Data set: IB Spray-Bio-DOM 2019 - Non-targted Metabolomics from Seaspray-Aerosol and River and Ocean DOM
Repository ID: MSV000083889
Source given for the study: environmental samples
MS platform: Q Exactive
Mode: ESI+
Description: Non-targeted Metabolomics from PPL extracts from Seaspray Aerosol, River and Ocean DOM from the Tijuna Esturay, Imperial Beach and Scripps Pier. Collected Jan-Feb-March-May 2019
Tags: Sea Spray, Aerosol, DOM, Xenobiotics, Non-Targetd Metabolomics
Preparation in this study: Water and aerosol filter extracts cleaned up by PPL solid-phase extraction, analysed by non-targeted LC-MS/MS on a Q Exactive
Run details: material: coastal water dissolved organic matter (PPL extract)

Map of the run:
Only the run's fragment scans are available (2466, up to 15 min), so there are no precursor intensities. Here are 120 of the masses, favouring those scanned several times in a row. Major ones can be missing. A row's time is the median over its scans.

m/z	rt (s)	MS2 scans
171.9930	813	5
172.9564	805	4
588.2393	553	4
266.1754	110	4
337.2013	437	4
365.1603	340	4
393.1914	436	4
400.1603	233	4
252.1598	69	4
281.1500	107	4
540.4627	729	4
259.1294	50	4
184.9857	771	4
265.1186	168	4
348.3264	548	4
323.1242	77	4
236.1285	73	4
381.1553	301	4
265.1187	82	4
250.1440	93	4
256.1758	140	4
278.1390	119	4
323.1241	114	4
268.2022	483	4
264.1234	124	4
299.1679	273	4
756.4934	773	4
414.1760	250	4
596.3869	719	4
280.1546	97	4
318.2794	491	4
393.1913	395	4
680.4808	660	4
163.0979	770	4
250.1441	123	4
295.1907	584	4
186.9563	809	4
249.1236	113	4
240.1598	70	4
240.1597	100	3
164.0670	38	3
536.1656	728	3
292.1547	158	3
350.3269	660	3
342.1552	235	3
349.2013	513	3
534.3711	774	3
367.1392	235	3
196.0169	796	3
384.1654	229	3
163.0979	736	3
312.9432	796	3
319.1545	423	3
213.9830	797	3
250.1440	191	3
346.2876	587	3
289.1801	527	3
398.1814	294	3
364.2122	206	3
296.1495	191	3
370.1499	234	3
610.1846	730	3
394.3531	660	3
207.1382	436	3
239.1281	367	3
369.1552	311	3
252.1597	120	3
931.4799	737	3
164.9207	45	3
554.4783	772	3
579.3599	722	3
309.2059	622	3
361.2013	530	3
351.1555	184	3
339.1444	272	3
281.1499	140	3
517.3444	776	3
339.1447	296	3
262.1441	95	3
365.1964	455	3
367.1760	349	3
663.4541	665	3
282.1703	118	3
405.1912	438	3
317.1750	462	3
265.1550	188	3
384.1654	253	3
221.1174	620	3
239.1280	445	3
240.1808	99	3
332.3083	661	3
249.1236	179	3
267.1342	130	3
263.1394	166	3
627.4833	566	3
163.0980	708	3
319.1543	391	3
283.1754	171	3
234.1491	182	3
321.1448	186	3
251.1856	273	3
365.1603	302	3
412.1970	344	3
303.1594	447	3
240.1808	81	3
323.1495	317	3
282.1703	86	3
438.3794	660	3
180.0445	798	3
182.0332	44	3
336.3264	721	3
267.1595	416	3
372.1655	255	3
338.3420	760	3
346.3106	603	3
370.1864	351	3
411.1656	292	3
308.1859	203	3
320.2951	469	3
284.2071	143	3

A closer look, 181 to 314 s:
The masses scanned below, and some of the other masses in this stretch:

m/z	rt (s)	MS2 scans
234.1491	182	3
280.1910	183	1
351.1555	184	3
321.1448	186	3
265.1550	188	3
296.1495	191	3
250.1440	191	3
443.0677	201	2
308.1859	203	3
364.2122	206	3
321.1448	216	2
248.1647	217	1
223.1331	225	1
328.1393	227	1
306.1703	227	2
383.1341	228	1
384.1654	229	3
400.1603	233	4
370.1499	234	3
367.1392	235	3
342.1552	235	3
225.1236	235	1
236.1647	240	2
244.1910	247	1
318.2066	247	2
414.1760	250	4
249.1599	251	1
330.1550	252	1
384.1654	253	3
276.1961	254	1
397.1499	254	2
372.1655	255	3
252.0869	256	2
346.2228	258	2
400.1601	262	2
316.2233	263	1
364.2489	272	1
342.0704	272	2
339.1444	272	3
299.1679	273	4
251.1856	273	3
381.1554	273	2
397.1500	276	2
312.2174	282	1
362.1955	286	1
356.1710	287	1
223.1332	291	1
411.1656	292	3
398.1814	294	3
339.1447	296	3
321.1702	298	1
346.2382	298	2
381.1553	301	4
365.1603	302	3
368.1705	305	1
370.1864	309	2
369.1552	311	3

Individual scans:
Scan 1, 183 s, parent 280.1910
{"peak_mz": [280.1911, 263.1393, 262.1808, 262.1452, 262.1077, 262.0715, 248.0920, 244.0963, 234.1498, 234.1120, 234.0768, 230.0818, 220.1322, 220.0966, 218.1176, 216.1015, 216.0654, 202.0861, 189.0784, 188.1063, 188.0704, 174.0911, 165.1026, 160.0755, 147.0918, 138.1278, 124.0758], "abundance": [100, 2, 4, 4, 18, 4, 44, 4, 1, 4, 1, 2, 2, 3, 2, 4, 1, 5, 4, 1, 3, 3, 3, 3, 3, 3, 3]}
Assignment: Ion formula probably C16H26NO3+.

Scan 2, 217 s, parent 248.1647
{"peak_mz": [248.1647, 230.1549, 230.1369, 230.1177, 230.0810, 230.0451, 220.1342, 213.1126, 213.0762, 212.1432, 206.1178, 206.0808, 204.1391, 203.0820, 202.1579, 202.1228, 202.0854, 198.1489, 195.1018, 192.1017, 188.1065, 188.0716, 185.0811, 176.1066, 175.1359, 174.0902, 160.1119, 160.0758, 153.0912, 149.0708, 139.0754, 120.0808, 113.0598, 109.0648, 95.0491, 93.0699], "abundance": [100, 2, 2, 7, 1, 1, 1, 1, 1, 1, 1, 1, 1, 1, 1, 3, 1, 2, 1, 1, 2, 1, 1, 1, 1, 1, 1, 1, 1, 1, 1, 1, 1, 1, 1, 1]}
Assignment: Ion formula probably C15H22NO2+.

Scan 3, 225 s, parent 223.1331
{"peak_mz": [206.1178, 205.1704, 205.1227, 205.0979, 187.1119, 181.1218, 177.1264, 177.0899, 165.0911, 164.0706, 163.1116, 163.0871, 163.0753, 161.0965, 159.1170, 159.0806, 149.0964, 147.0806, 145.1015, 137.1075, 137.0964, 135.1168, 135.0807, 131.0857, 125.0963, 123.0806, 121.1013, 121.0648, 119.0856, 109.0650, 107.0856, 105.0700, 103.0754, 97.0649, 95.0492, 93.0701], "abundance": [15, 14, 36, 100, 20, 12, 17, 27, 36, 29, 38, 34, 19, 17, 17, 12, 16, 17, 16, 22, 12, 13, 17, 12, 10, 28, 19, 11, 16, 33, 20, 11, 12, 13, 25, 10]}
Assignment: Composition C13H19O3+; not identified further. Estimated probability 0.99.
Peak formulas, by exact mass:
- 93.0701 C7H9+
- 95.0492 C6H7O+
- 97.0649 C6H9O+
- 103.0754 C5H11O2+
- 105.0700 C8H9+
- 107.0856 C8H11+
- 109.0650 C7H9O+
- 119.0856 C9H11+
- 121.0648 C8H9O+
- 121.1013 C9H13+
- 123.0806 C8H11O+
- 125.0963 C8H13O+
- 131.0857 C10H11+
- 135.0807 C9H11O+
- 135.1168 C10H15+
- 137.0964 C9H13O+
- 145.1015 C11H13+
- 147.0806 C10H11O+
- 149.0964 C10H13O+
- 159.0806 C11H11O+
- 159.1170 C12H15+
- 161.0965 C11H13O+
- 163.0753 C10H11O2+
- 163.1116 C11H15O+
- 165.0911 C10H13O2+
- 181.1218 C11H17O2+
- 187.1119 C13H15O+
- 205.1227 C13H17O2+

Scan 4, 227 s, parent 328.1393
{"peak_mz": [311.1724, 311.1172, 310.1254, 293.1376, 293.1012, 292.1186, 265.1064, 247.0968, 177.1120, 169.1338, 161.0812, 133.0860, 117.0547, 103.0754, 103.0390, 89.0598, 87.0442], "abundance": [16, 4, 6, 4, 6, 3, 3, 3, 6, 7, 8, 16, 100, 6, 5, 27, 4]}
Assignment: C15H22NO7+; most likely C15H18O7 as [M+NH4]+. No structure assigned. Estimated probability 0.77.
Peak formulas, by exact mass:
- 87.0442 C4H7O2+
- 89.0598 C4H9O2+
- 103.0390 C4H7O3+
- 103.0754 C5H11O2+
- 117.0547 C5H9O3+
- 133.0860 C6H13O3+
- 161.0812 C7H13O4+
- 177.1120 C8H17O4+

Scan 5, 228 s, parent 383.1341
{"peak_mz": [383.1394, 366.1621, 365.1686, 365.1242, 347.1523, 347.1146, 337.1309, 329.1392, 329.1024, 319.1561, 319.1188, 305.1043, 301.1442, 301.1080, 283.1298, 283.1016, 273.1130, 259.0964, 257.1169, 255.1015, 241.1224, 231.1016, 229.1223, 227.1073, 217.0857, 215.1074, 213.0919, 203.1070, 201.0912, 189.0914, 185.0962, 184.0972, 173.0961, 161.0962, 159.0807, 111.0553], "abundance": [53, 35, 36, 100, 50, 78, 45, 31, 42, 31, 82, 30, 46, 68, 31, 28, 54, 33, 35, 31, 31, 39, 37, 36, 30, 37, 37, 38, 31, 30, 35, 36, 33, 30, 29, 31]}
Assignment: C18H23O9+; most likely C18H22O9 as [M+H]+. No structure assigned. Estimated probability 0.93.
Peak formulas, by exact mass:
- 159.0807 C11H11O+
- 161.0962 C11H13O+
- 173.0961 C12H13O+
- 185.0962 C13H13O+
- 189.0914 C12H13O2+
- 201.0912 C13H13O2+
- 203.1070 C13H15O2+
- 213.0919 C14H13O2+
- 215.1074 C14H15O2+
- 217.0857 C13H13O3+
- 227.1073 C15H15O2+
- 229.1223 C15H17O2+
- 231.1016 C14H15O3+
- 241.1224 C16H17O2+
- 255.1015 C16H15O3+
- 257.1169 C16H17O3+
- 259.0964 C15H15O4+
- 273.1130 C16H17O4+
- 301.1080 C17H17O5+
- 319.1188 C17H19O6+
- 329.1024 C18H17O6+
- 365.1242 C18H21O8+

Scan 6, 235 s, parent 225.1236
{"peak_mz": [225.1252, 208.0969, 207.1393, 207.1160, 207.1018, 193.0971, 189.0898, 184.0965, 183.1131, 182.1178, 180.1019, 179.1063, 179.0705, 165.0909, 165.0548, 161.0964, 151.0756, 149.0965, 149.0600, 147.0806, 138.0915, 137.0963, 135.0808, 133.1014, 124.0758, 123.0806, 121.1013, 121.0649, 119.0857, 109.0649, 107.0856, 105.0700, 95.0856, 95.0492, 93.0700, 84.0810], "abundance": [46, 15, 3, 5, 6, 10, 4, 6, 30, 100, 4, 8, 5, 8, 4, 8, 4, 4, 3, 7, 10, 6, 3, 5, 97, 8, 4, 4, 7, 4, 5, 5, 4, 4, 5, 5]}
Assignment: C11H17N2O3+; most likely C11H16N2O3 as [M+H]+. No structure assigned. Estimated probability 0.94.
Peak formulas, by exact mass:
- 84.0810 C5H10N+
- 93.0700 C7H9+
- 95.0492 C6H7O+
- 95.0856 C7H11+
- 105.0700 C8H9+
- 107.0856 C8H11+
- 109.0649 C7H9O+
- 119.0857 C9H11+
- 123.0806 C8H11O+
- 124.0758 C7H10NO+
- 133.1014 C10H13+
- 137.0963 C9H13O+
- 138.0915 C8H12NO+
- 147.0806 C10H11O+
- 151.0756 C9H11O2+
- 165.0548 C9H9O3+
- 165.0909 C10H13O2+
- 179.0705 C10H11O3+
- 180.1019 C10H14NO2+
- 182.1178 C10H16NO2+
- 183.1131 C9H15N2O2+
- 184.0965 C9H14NO3+
- 193.0971 C10H13N2O2+
- 208.0969 C11H14NO3+
- 225.1252 C11H17N2O3+ precursor
Possible structures for C11H16N2O3 [M+H]+ (probability):
- Butalbital, C=CCC1(CC(C)C)C(=O)NC(=O)NC1=O: 0.08
- 6-(2-oxopropyl)-1,3-diazaspiro[4.5]decane-2,4-dione, CC(=O)CC1CCCCC12NC(=O)NC2=O: 0.04
- other: 0.88

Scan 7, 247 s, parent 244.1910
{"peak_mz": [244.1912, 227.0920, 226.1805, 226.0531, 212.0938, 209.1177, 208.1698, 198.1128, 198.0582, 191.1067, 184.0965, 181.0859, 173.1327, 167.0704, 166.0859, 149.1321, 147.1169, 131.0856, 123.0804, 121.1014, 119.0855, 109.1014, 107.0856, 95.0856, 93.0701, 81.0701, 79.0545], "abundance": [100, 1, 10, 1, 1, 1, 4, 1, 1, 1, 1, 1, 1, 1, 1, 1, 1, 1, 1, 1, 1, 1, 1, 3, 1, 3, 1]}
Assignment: C13H26NO3+; most likely C13H25NO3 as [M+H]+. No structure assigned. Estimated probability 0.82.
Peak formulas, by exact mass:
- 79.0545 C6H7+
- 81.0701 C6H9+
- 93.0701 C7H9+
- 95.0856 C7H11+
- 107.0856 C8H11+
- 109.1014 C8H13+
- 119.0855 C9H11+
- 121.1014 C9H13+
- 123.0804 C8H11O+
- 131.0856 C10H11+
- 147.1169 C11H15+
- 149.1321 C11H17+
- 173.1327 C13H17+
- 208.1698 C13H22NO+
- 226.1805 C13H24NO2+
- 244.1912 C13H26NO3+ precursor

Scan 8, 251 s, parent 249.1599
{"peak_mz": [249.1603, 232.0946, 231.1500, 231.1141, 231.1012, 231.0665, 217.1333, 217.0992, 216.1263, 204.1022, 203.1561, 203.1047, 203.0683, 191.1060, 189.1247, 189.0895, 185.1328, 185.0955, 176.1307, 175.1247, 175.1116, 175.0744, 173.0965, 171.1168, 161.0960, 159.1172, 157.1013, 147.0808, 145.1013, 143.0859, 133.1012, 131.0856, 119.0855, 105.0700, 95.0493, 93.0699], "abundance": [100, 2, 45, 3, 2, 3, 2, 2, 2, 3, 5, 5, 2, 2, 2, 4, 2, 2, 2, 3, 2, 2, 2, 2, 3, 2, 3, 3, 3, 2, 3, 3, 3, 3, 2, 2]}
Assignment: Composition C14H21N2O2+; not identified further. Estimated probability 0.97.
Peak formulas, by exact mass:
- 105.0700 C8H9+
- 119.0855 C9H11+
- 131.0856 C10H11+
- 133.1012 C10H13+
- 143.0859 C11H11+
- 145.1013 C11H13+
- 147.0808 C10H11O+
- 157.1013 C12H13+
- 161.0960 C11H13O+
- 171.1168 C13H15+
- 175.1116 C12H15O+
- 185.0955 C13H13O+
- 191.1060 C12H15O2+
- 204.1022 C12H14NO2+
- 217.1333 C13H17N2O+
- 231.1500 C14H19N2O+
- 249.1603 C14H21N2O2+ precursor

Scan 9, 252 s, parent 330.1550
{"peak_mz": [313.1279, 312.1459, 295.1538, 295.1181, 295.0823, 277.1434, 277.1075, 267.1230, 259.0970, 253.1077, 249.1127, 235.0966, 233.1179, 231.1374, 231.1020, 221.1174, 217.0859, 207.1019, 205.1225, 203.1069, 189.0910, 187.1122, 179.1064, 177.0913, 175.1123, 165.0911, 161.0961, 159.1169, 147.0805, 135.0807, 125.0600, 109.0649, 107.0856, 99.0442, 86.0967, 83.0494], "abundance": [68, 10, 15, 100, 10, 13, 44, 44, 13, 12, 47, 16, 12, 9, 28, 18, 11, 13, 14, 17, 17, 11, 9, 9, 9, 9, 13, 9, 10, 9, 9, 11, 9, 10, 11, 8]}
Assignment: Composition C15H24NO7+; not identified further. Estimated probability 1.00.
Peak formulas, by exact mass:
- 83.0494 C5H7O+
- 99.0442 C5H7O2+
- 107.0856 C8H11+
- 109.0649 C7H9O+
- 125.0600 C7H9O2+
- 135.0807 C9H11O+
- 147.0805 C10H11O+
- 159.1169 C12H15+
- 161.0961 C11H13O+
- 165.0911 C10H13O2+
- 175.1123 C12H15O+
- 177.0913 C11H13O2+
- 179.1064 C11H15O2+
- 187.1122 C13H15O+
- 189.0910 C12H13O2+
- 203.1069 C13H15O2+
- 205.1225 C13H17O2+
- 207.1019 C12H15O3+
- 217.0859 C13H13O3+
- 221.1174 C13H17O3+
- 231.1020 C14H15O3+
- 233.1179 C14H17O3+
- 235.0966 C13H15O4+
- 249.1127 C14H17O4+
- 253.1077 C13H17O5+
- 259.0970 C15H15O4+
- 267.1230 C14H19O5+
- 277.1075 C15H17O5+
- 295.1181 C15H19O6+
- 313.1279 C15H21O7+

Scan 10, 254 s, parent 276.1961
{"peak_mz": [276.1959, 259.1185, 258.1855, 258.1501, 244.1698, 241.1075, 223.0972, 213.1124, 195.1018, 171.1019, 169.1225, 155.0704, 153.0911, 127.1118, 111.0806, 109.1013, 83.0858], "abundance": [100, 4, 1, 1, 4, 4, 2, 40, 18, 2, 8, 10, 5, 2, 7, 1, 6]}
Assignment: Ion formula probably C17H26NO2+.

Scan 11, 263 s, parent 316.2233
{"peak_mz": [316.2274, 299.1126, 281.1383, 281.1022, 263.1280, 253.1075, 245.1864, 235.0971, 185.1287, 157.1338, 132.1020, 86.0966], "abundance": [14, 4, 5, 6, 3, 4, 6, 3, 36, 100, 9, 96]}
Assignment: C15H30N3O4+; most likely C15H29N3O4 as [M+H]+. No structure assigned. Estimated probability 0.96.
Peak formulas, by exact mass:
- 86.0966 C5H12N+
- 132.1020 C6H14NO2+
- 157.1338 C8H17N2O+
- 185.1287 C9H17N2O2+
- 245.1864 C12H25N2O3+
Possible structures for C15H29N3O4 [M+H]+ (probability):
- Ala-Ile-Ile, CCC(C)C(NC(=O)C(NC(=O)C(C)N)C(C)CC)C(=O)O: 0.08
- Ala-Ile-Leu, CCC(C)C(NC(=O)C(C)N)C(=O)NC(CC(C)C)C(=O)O: 0.06
- Ala-Leu-Ile, CCC(C)C(NC(=O)C(CC(C)C)NC(=O)C(C)N)C(=O)O: 0.05
- Ala-Leu-Leu, CC(C)CC(NC(=O)C(CC(C)C)NC(=O)C(C)N)C(=O)O: 0.03
- other: 0.78

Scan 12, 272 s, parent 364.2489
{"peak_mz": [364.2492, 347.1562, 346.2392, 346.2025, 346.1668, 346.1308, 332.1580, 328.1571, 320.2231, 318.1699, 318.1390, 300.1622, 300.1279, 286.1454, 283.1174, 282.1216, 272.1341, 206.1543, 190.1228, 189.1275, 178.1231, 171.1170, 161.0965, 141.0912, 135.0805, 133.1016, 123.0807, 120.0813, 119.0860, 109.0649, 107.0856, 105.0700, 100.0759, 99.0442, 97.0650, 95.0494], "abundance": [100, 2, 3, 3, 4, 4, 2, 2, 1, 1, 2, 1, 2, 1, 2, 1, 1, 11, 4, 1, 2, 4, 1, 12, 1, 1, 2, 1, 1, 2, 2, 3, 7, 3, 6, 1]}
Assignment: Composition C21H34NO4+; not identified further. Estimated probability 0.99.
Peak formulas, by exact mass:
- 95.0494 C6H7O+
- 97.0650 C6H9O+
- 99.0442 C5H7O2+
- 100.0759 C5H10NO+
- 105.0700 C8H9+
- 107.0856 C8H11+
- 109.0649 C7H9O+
- 119.0860 C9H11+
- 120.0813 C8H10N+
- 123.0807 C8H11O+
- 133.1016 C10H13+
- 135.0805 C9H11O+
- 141.0912 C8H13O2+
- 161.0965 C11H13O+
- 171.1170 C13H15+
- 178.1231 C11H16NO+
- 189.1275 C13H17O+
- 190.1228 C12H16NO+
- 206.1543 C13H20NO+
- 320.2231 C19H30NO3+
- 346.2392 C21H32NO3+
- 364.2492 C21H34NO4+ precursor

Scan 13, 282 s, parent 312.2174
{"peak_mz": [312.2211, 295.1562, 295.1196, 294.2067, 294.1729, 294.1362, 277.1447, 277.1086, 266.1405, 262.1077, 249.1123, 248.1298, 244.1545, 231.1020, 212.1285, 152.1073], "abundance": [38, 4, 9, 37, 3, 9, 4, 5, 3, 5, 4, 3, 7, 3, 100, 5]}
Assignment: Composition C17H30NO4+; not identified further. Estimated probability 0.99.
Peak formulas, by exact mass:
- 152.1073 C9H14NO+
- 212.1285 C11H18NO3+
- 244.1545 C12H22NO4+
- 294.2067 C17H28NO3+

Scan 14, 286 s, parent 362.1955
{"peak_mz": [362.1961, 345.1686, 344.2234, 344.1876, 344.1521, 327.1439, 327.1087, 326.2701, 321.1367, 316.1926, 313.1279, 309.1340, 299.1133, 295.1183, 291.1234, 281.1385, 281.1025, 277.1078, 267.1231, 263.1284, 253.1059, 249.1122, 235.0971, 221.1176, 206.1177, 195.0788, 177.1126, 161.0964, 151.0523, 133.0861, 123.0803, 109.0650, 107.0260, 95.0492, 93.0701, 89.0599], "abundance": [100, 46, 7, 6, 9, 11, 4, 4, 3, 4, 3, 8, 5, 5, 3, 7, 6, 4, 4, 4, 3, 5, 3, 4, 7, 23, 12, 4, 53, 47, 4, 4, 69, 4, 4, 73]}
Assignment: C14H33ClNO7+; most likely C14H29ClO7 as [M+NH4]+. No structure assigned. Estimated probability 0.90.
Peak formulas, by exact mass:
- 89.0599 C4H9O2+
- 93.0701 C7H9+
- 95.0492 C6H7O+
- 107.0260 C4H8ClO+
- 109.0650 C7H9O+
- 123.0803 C8H11O+
- 133.0861 C6H13O3+
- 151.0523 C6H12ClO2+
- 161.0964 C11H13O+
- 177.1126 C8H17O4+
- 195.0788 C8H16ClO3+
- 345.1686 C14H30ClO7+
- 362.1961 C14H33ClNO7+ precursor
Possible structures for C14H29ClO7 [M+NH4]+ (probability):
- OCCOCCOCCOCCOCCOCCOCCCl: 0.43
- other: 0.57

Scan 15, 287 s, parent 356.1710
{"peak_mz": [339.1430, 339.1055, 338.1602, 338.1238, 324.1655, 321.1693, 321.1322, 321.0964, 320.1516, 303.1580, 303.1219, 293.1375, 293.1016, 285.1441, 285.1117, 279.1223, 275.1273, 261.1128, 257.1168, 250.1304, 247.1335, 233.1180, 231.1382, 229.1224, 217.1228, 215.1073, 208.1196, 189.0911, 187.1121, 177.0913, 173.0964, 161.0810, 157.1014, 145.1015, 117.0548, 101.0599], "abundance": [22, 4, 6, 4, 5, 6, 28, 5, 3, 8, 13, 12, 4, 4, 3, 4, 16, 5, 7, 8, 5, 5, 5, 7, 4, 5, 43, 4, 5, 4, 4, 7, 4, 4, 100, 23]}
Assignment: C17H26NO7+; most likely C17H22O7 as [M+NH4]+. No structure assigned. Estimated probability 0.94.
Peak formulas, by exact mass:
- 101.0599 C5H9O2+
- 117.0548 C5H9O3+
- 161.0810 C7H13O4+
- 187.1121 C13H15O+
- 189.0911 C12H13O2+
- 215.1073 C14H15O2+
- 229.1224 C15H17O2+
- 231.1382 C15H19O2+
- 233.1180 C14H17O3+
- 247.1335 C15H19O3+
- 257.1168 C16H17O3+
- 261.1128 C15H17O4+
- 275.1273 C16H19O4+
- 338.1602 C17H24NO6+

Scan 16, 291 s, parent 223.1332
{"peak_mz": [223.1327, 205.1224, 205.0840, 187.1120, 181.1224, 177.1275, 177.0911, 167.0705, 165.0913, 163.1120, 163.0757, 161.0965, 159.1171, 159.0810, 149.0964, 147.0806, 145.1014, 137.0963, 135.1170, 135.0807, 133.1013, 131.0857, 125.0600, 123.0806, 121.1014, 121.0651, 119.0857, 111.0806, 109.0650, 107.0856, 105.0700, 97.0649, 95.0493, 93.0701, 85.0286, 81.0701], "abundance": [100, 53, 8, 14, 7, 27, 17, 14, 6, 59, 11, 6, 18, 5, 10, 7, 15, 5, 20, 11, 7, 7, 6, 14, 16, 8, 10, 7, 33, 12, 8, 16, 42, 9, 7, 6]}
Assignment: Level 3: related to the [M+H-H2O]+ ion of 2-(6-hydroxy-6-methyloctyl)-2H-furan-5-one, CCC(C)(O)CCCCCC1C=CC(=O)O1, with +O -H2 (+13.9793 Da). Ion formula C13H19O3+. The scaffold is a hypothesis.
Peak formulas, by exact mass:
- 81.0701 C6H9+
- 93.0701 C7H9+
- 95.0493 C6H7O+
- 97.0649 C6H9O+
- 105.0700 C8H9+
- 107.0856 C8H11+
- 109.0650 C7H9O+
- 111.0806 C7H11O+
- 119.0857 C9H11+
- 121.0651 C8H9O+
- 121.1014 C9H13+
- 123.0806 C8H11O+
- 125.0600 C7H9O2+
- 131.0857 C10H11+
- 133.1013 C10H13+
- 135.0807 C9H11O+
- 135.1170 C10H15+
- 137.0963 C9H13O+
- 145.1014 C11H13+
- 147.0806 C10H11O+
- 149.0964 C10H13O+
- 159.0810 C11H11O+
- 161.0965 C11H13O+
- 163.0757 C10H11O2+
- 163.1120 C11H15O+
- 167.0705 C9H11O3+
- 177.1275 C12H17O+
- 187.1120 C13H15O+
- 205.1224 C13H17O2+
- 223.1327 C13H19O3+ precursor

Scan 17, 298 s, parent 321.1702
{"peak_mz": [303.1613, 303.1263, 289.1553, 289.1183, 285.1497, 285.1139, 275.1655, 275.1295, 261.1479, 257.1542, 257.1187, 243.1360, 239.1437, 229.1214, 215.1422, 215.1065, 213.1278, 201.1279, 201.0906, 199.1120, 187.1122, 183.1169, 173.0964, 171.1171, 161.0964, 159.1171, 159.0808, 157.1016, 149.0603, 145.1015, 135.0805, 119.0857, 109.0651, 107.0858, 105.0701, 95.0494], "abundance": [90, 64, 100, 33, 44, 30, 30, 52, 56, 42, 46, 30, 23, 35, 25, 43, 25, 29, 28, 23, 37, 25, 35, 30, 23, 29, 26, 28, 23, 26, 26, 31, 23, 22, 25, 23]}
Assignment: Composition C18H25O5+; not identified further. Estimated probability 1.00.
Peak formulas, by exact mass:
- 95.0494 C6H7O+
- 105.0701 C8H9+
- 107.0858 C8H11+
- 109.0651 C7H9O+
- 119.0857 C9H11+
- 135.0805 C9H11O+
- 145.1015 C11H13+
- 149.0603 C9H9O2+
- 157.1016 C12H13+
- 159.0808 C11H11O+
- 159.1171 C12H15+
- 161.0964 C11H13O+
- 171.1171 C13H15+
- 173.0964 C12H13O+
- 183.1169 C14H15+
- 187.1122 C13H15O+
- 199.1120 C14H15O+
- 201.0906 C13H13O2+
- 201.1279 C14H17O+
- 213.1278 C15H17O+
- 215.1065 C14H15O2+
- 239.1437 C17H19O+
- 257.1542 C17H21O2+
- 261.1479 C16H21O3+
- 275.1655 C17H23O3+
- 285.1497 C18H21O3+

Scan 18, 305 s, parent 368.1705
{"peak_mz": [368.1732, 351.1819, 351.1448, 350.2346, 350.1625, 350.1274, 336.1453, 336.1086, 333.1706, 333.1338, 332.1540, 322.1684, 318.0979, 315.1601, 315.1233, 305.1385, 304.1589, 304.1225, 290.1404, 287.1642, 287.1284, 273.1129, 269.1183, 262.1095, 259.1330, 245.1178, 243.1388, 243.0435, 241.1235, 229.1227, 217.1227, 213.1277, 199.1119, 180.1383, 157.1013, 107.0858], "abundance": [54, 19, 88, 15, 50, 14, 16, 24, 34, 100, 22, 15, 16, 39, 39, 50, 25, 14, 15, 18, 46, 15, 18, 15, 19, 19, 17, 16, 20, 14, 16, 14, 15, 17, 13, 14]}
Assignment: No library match. Ranked ion formulas (unconfirmed): C18H26NO7+ 0.93. Assuming C18H26NO7+: fragment formulas: 351.1448 C18H23O7+, 336.1453 C17H22NO6+, 333.1338 C18H21O6+, 315.1233 C18H19O5+, 305.1385 C17H21O5+, 287.1284 C17H19O4+, 273.1129 C16H17O4+, 269.1183 C17H17O3+, 259.1330 C16H19O3+, 245.1178 C15H17O3+, 243.1388 C16H19O2+, 241.1235 C16H17O2+, 229.1227 C15H17O2+, 217.1227 C14H17O2+, 213.1277 C15H17O+, 199.1119 C14H15O+, 180.1383 C11H18NO+, 157.1013 C12H13+, 107.0858 C8H11+. Mass differences fit NH3 to 351.1448, CH4O to 336.1453, H2O + NH3 to 333.1338.

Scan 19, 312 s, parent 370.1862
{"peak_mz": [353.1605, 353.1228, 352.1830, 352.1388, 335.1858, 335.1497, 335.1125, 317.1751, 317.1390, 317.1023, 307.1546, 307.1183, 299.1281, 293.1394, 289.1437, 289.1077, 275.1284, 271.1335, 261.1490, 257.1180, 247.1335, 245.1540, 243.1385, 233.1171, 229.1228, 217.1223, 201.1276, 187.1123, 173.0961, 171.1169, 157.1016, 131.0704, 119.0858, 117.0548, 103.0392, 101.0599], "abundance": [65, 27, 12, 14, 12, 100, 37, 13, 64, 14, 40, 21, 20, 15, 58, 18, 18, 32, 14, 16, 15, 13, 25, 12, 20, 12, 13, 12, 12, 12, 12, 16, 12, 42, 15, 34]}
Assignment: C18H28NO7+; most likely C18H24O7 as [M+NH4]+. No structure assigned. Estimated probability 0.98.
Peak formulas, by exact mass:
- 101.0599 C5H9O2+
- 103.0392 C4H7O3+
- 117.0548 C5H9O3+
- 119.0858 C9H11+
- 131.0704 C6H11O3+
- 157.1016 C12H13+
- 171.1169 C13H15+
- 173.0961 C12H13O+
- 187.1123 C13H15O+
- 201.1276 C14H17O+
- 217.1223 C14H17O2+
- 229.1228 C15H17O2+
- 233.1171 C14H17O3+
- 243.1385 C16H19O2+
- 245.1540 C16H21O2+
- 247.1335 C15H19O3+
- 257.1180 C16H17O3+
- 261.1490 C16H21O3+
- 271.1335 C17H19O3+
- 275.1284 C16H19O4+
- 289.1077 C16H17O5+
- 289.1437 C17H21O4+
- 293.1394 C16H21O5+
- 299.1281 C18H19O4+
- 307.1183 C16H19O6+
- 307.1546 C17H23O5+
- 317.1390 C18H21O5+
- 335.1497 C18H23O6+
- 353.1605 C18H25O7+

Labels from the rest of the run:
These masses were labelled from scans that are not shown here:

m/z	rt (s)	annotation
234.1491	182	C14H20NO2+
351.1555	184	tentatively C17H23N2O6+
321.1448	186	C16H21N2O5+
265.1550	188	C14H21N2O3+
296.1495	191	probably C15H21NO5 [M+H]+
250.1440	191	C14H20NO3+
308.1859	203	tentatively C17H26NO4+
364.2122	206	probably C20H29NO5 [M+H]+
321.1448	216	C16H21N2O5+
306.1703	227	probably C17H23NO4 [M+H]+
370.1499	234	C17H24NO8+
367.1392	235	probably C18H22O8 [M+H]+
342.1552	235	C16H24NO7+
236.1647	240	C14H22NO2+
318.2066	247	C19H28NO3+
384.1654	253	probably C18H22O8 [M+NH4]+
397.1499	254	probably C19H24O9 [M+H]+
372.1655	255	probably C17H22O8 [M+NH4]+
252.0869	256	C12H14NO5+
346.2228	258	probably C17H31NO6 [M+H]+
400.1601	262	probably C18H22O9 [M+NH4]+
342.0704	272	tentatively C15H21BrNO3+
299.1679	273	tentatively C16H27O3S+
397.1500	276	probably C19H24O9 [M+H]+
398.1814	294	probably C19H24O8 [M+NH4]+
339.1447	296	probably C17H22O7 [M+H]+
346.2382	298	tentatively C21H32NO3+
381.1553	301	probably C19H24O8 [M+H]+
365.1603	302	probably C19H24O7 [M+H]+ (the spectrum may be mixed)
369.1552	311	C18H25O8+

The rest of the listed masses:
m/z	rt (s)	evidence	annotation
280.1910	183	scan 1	tentatively C16H26NO3+
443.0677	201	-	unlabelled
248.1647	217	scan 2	tentatively C15H22NO2+
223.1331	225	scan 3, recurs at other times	C13H19O3+ (perhaps background, or a peak's tail)
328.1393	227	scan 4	probably C15H18O7 [M+NH4]+
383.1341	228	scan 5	probably C18H22O9 [M+H]+
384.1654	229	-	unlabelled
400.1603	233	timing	probably [M+NH4]+ of the molecule that gives 383.1341 (C18H22O9)
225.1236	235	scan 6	probably C11H16N2O3 [M+H]+
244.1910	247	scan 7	probably C13H25NO3 [M+H]+
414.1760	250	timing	probably [M+NH4]+ of the molecule that gives 397.1499 (C19H24O9)
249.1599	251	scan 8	C14H21N2O2+
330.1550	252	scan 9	C15H24NO7+
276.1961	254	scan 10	tentatively C17H26NO2+
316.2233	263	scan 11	probably C15H29N3O4 [M+H]+
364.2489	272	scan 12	C21H34NO4+
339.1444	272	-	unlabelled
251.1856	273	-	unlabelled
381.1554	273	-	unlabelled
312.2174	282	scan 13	C17H30NO4+
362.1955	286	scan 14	probably C14H29ClO7 [M+NH4]+
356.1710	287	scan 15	probably C17H22O7 [M+NH4]+
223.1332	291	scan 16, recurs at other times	C13H19O3+ (perhaps background, or a peak's tail)
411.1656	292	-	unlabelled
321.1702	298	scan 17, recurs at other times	C18H25O5+ (perhaps background, or a peak's tail)
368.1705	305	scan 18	unlabelled
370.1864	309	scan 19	probably C18H24O7 [M+NH4]+

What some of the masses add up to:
- At 228 s, 2 masses probably come from one molecule, C18H22O9: 383.1341 [M+H]+ and 400.1603 [M+NH4]+.
- At 254 s, 2 masses probably come from one molecule, C19H24O9: 397.1499 [M+H]+ and 414.1760 [M+NH4]+.